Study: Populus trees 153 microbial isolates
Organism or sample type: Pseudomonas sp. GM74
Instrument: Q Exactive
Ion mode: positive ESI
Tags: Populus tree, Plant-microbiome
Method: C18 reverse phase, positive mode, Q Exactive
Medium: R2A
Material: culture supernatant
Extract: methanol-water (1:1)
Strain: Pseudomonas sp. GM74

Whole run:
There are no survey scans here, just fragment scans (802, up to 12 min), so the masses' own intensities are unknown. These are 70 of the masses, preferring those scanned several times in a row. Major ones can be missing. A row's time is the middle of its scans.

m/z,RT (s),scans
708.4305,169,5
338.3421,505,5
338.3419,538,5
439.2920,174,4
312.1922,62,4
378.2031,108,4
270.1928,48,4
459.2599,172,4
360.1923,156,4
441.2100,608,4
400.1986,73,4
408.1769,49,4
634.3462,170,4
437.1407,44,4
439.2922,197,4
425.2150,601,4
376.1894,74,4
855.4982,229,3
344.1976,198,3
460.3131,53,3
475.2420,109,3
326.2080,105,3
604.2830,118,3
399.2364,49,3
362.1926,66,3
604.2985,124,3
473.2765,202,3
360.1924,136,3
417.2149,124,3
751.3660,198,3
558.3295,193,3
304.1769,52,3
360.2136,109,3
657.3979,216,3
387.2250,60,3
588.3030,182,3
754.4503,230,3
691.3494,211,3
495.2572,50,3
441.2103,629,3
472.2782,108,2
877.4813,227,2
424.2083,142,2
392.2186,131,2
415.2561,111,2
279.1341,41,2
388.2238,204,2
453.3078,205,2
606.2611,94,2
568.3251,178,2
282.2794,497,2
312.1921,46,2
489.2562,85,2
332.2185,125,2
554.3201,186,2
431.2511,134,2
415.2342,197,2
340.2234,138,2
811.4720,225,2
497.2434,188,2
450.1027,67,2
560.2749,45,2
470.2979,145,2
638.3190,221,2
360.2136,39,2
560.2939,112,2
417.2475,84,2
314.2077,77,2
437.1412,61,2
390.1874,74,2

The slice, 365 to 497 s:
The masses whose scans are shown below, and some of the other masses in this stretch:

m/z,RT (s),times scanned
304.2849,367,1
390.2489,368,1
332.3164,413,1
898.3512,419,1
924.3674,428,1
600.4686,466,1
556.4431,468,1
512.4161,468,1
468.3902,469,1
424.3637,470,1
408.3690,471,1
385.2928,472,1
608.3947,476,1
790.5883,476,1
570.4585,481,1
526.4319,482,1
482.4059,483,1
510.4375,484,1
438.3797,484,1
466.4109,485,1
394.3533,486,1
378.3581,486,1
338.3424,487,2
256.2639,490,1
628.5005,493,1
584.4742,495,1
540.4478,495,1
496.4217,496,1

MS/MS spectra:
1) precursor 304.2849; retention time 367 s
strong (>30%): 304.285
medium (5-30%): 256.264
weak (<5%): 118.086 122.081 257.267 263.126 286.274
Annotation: [M+H]+ of C17H37NO3; a weak lead is N,N-bis(2-hydroxyethyl)tridecan-1-amine oxide, CCCCCCCCCCCCC[N+]([O-])(CCO)CCO or something close to it. Class: Organonitrogen compounds.
Peak formulas, by exact mass:
304.285 precursor
286.274 C17H36NO2+
256.264 C16H34NO+
122.081 C4H12NO3+
118.086 C5H12NO2+

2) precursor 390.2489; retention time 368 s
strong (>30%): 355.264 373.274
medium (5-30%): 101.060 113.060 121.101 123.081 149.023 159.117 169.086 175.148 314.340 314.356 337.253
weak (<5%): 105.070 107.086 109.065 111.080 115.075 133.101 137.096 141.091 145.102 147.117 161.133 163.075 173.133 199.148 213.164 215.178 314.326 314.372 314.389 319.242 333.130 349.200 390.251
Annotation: Best ion formula, uncertain: C19H36NO7+. A better scan would help confirm this. Some main peaks are unassigned, so the spectrum may be mixed.

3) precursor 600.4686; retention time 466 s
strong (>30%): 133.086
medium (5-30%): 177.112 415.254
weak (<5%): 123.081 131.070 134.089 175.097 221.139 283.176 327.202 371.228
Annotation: Likely Polidocanol, CCCCCCCCCCCCOCCOCCOCCOCCOCCOCCOCCOCCOCCO or a close isomer (C30H62O10, [M+NH4]+). Class: Organooxygen compounds.
Peak formulas, by exact mass:
415.254 C18H39O10+
221.139 C10H21O5+
177.112 C8H17O4+
133.086 C6H13O3+

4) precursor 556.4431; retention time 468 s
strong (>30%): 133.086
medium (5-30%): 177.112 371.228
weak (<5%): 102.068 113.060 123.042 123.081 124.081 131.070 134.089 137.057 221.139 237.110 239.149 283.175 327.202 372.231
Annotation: [M+NH4]+ of C28H58O9; a weak lead is Octaethylene glycol monododecyl ether, CCCCCCCCCCCCOCCOCCOCCOCCOCCOCCOCCOCCO or something close to it. Class: Organooxygen compounds.
Peak formulas, by exact mass:
371.228 C16H35O9+
327.202 C14H31O8+
283.175 C12H27O7+
177.112 C8H17O4+
133.086 C6H13O3+
123.081 C8H11O+

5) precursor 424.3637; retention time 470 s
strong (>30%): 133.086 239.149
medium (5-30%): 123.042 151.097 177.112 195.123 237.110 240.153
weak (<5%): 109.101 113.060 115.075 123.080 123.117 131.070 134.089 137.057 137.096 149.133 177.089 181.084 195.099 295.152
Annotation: Likely Laureth-5, CCCCCCCCCCCCOCCOCCOCCOCCOCCO or a close isomer (C22H46O6, [M+NH4]+). Class: Organooxygen compounds.
Structure candidates for C22H46O6 [M+NH4]+, most likely first:
0.43 Laureth-5, CCCCCCCCCCCCOCCOCCOCCOCCOCCO
0.17 CCCCCCCCCCC(C)OCCOCCOCCOCCOCCO
0.04 CCCCCCCCCC(CC)OCCOCCOCCOCCOCCO
0.03 CCCCCCCC(CCCC)OCCOCCOCCOCCOCCO
0.33 something else
Peak formulas, by exact mass:
239.149 C10H23O6+
195.123 C8H19O5+
151.097 C6H15O4+
123.080 C8H11O+

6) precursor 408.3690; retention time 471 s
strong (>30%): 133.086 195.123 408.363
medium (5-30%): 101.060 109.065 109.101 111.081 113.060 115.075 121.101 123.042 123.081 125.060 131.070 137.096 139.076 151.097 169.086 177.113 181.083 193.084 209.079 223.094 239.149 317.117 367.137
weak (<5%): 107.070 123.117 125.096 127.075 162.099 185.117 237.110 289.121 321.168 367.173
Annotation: [M+NH4]+ of C22H46O5; a weak lead is 2-[2-[2-(2-tetradecoxyethoxy)ethoxy]ethoxy]ethanol, CCCCCCCCCCCCCCOCCOCCOCCOCCO or something close to it.
Peak formulas, by exact mass:
195.123 C8H19O5+
151.097 C6H15O4+
139.076 C8H11O2+
137.096 C9H13O+
131.070 C6H11O3+
127.075 C7H11O2+
125.060 C7H9O2+
123.117 C9H15+
123.081 C8H11O+
121.101 C9H13+
115.075 C6H11O2+
113.060 C6H9O2+
111.081 C7H11O+
109.101 C8H13+
109.065 C7H9O+
107.070 C4H11O3+
101.060 C5H9O2+

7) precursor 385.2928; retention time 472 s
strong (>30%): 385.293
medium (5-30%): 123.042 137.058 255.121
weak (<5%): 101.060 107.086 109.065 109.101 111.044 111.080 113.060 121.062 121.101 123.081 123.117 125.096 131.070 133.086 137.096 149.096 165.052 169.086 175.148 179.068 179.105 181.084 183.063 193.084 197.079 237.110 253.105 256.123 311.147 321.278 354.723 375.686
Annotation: Best ion formula, uncertain: C20H42NaO5+. Class: Organooxygen compounds. This ion alone may not settle the call.
Peak formulas, by exact mass:
385.293 precursor
175.148 C13H19+
149.096 C10H13O+
137.096 C9H13O+
131.070 C6H11O3+
125.096 C8H13O+
123.117 C9H15+
123.081 C8H11O+
121.101 C9H13+
113.060 C6H9O2+
111.080 C7H11O+
111.044 C6H7O2+
109.101 C8H13+
109.065 C7H9O+
107.086 C8H11+
101.060 C5H9O2+

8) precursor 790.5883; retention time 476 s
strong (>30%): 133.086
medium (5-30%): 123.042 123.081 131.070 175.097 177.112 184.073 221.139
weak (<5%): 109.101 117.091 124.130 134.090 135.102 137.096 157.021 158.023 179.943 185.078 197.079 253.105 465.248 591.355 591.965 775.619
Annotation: Likely formula C39H80O14 ([M+NH4]+, ion C39H84NO14+). A better scan would help confirm this.
Structure candidates for C39H80O14 [M+NH4]+, most likely first:
0.21 CCCCCCCCCCCCCOCCOCCOCCOCCOCCOCCOCCOCCOCCOCCOCCOCCOCCO
0.08 CC(C)CCCCCCCCCCOCCOCCOCCOCCOCCOCCOCCOCCOCCOCCOCCOCCOCCO
0.71 something else
Peak formulas, by exact mass:
221.139 C10H21O5+
177.112 C8H17O4+
175.097 C8H15O4+
133.086 C6H13O3+
131.070 C6H11O3+
123.081 C8H11O+
117.091 C6H13O2+

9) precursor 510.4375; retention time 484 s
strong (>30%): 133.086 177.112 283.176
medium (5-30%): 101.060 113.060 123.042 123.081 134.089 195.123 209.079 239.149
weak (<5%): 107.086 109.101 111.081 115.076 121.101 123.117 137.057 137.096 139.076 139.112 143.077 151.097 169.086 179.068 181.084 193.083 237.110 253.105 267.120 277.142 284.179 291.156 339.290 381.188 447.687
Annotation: Likely formula C27H56O7 ([M+NH4]+, ion C27H60NO7+).
Structure candidates for C27H56O7 [M+NH4]+, most likely first:
0.33 CCCCCCCCCCCCCCCOCCOCCOCCOCCOCCOCCO
0.06 CCCCCCCCCCCCCC(C)OCCOCCOCCOCCOCCOCCO (in silico)
0.61 something else
Peak formulas, by exact mass:
283.176 C12H27O7+
239.149 C10H23O6+
195.123 C8H19O5+
123.117 C9H15+
123.081 C8H11O+
113.060 C6H9O2+
111.081 C7H11O+
109.101 C8H13+
101.060 C5H9O2+

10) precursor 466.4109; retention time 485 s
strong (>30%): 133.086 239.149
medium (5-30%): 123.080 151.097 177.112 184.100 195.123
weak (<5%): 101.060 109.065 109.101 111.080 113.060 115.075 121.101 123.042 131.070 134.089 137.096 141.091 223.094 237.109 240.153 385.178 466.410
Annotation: Best ion formula, uncertain: C25H56NO6+.
Structure candidates for C25H52O6 [M+NH4]+, most likely first:
0.22 CCCCCCCCCCCCCCCOCCOCCOCCOCCOCCO
0.03 CCCCCCCCCCCCCC(C)OCCOCCOCCOCCOCCO (in silico)
0.75 something else
Peak formulas, by exact mass:
466.410 precursor
239.149 C10H23O6+
195.123 C8H19O5+
151.097 C6H15O4+
123.080 C8H11O+
113.060 C6H9O2+
111.080 C7H11O+

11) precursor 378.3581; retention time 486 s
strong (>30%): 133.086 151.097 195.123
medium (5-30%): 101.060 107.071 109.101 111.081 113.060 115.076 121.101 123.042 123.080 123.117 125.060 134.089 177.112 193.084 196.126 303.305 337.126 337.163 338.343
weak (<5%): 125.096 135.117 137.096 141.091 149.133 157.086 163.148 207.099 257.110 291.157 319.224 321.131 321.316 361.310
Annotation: [M+NH4]+ of C21H44O4; a weak lead is 2-[2-(2-pentadecoxyethoxy)ethoxy]ethanol, CCCCCCCCCCCCCCCOCCOCCOCCO or something close to it.
Peak formulas, by exact mass:
151.097 C6H15O4+
149.133 C11H17+
125.096 C8H13O+
123.117 C9H15+
123.080 C8H11O+
121.101 C9H13+
115.076 C6H11O2+
113.060 C6H9O2+
111.081 C7H11O+
109.101 C8H13+
107.071 C4H11O3+
101.060 C5H9O2+

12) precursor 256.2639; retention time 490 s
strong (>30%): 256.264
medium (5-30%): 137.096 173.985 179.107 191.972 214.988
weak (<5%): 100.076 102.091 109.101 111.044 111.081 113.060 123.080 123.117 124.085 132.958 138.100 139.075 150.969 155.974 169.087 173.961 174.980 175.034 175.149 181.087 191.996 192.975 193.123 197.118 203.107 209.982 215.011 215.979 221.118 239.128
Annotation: Best ion formula, uncertain: C16H34NO+. The call may need more than this one scan.

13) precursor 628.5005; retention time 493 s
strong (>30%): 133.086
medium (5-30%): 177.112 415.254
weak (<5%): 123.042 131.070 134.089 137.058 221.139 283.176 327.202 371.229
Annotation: [M+NH4]+ of C32H66O10; a weak lead is CCCCCCCCCCCCCCOCCOCCOCCOCCOCCOCCOCCOCCOCCO or something close to it. Class: Organooxygen compounds.
Peak formulas, by exact mass:
415.254 C18H39O10+
221.139 C10H21O5+
177.112 C8H17O4+
133.086 C6H13O3+

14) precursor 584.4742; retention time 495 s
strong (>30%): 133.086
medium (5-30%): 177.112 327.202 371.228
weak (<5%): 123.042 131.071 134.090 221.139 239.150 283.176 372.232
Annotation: Best ion formula, uncertain: C30H66NO9+. Class: Organooxygen compounds.
Structure candidates for C30H62O9 [M+NH4]+, most likely first:
0.47 CCCCCCCCCCCCCCOCCOCCOCCOCCOCCOCCOCCOCCO
0.53 something else
Peak formulas, by exact mass:
371.228 C16H35O9+
327.202 C14H31O8+
283.176 C12H27O7+
221.139 C10H21O5+
177.112 C8H17O4+
133.086 C6H13O3+

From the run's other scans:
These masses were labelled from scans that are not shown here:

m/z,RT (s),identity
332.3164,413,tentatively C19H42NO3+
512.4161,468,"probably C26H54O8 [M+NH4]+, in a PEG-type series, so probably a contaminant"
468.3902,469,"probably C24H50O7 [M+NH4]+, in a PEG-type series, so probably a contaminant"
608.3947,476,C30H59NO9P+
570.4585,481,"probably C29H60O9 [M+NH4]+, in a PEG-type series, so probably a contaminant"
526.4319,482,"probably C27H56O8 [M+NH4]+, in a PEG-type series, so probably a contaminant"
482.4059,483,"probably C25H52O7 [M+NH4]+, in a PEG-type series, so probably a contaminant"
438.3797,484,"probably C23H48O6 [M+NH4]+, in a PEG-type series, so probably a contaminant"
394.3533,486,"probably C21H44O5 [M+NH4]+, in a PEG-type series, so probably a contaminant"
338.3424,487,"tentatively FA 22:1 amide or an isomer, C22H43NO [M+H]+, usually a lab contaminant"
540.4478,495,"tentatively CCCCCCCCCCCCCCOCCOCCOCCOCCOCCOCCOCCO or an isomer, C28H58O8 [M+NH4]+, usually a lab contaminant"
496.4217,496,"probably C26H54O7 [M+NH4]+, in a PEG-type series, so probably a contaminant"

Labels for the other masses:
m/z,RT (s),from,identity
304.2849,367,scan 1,"tentatively N,N-bis(2-hydroxyethyl)tridecan-1-amine oxide or an isomer, C17H37NO3 [M+H]+, usually a lab contaminant"
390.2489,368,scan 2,tentatively C19H36NO7+ (the spectrum may be mixed)
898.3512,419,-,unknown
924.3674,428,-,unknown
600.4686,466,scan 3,"likely Polidocanol or an isomer, C30H62O10 [M+NH4]+, usually a lab contaminant"
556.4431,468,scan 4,"tentatively Octaethylene glycol monododecyl ether or an isomer, C28H58O9 [M+NH4]+, usually a lab contaminant"
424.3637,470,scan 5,"likely Laureth-5 or an isomer, C22H46O6 [M+NH4]+, usually a lab contaminant"
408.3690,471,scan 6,"tentatively 2-[2-[2-(2-tetradecoxyethoxy)ethoxy]ethoxy]ethanol or an isomer, C22H46O5 [M+NH4]+, usually a lab contaminant"
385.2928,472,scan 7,tentatively C20H42NaO5+
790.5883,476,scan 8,probably C39H80O14 [M+NH4]+
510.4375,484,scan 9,probably C27H56O7 [M+NH4]+
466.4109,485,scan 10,tentatively C25H56NO6+
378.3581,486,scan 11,"tentatively 2-[2-(2-pentadecoxyethoxy)ethoxy]ethanol or an isomer, C21H44O4 [M+NH4]+, usually a lab contaminant"
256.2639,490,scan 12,tentatively C16H34NO+
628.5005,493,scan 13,"tentatively CCCCCCCCCCCCCCOCCOCCOCCOCCOCCOCCOCCOCCOCCO or an isomer, C32H66O10 [M+NH4]+, usually a lab contaminant"
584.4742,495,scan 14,"tentatively C30H66NO9+, in a PEG-type series, so probably a contaminant"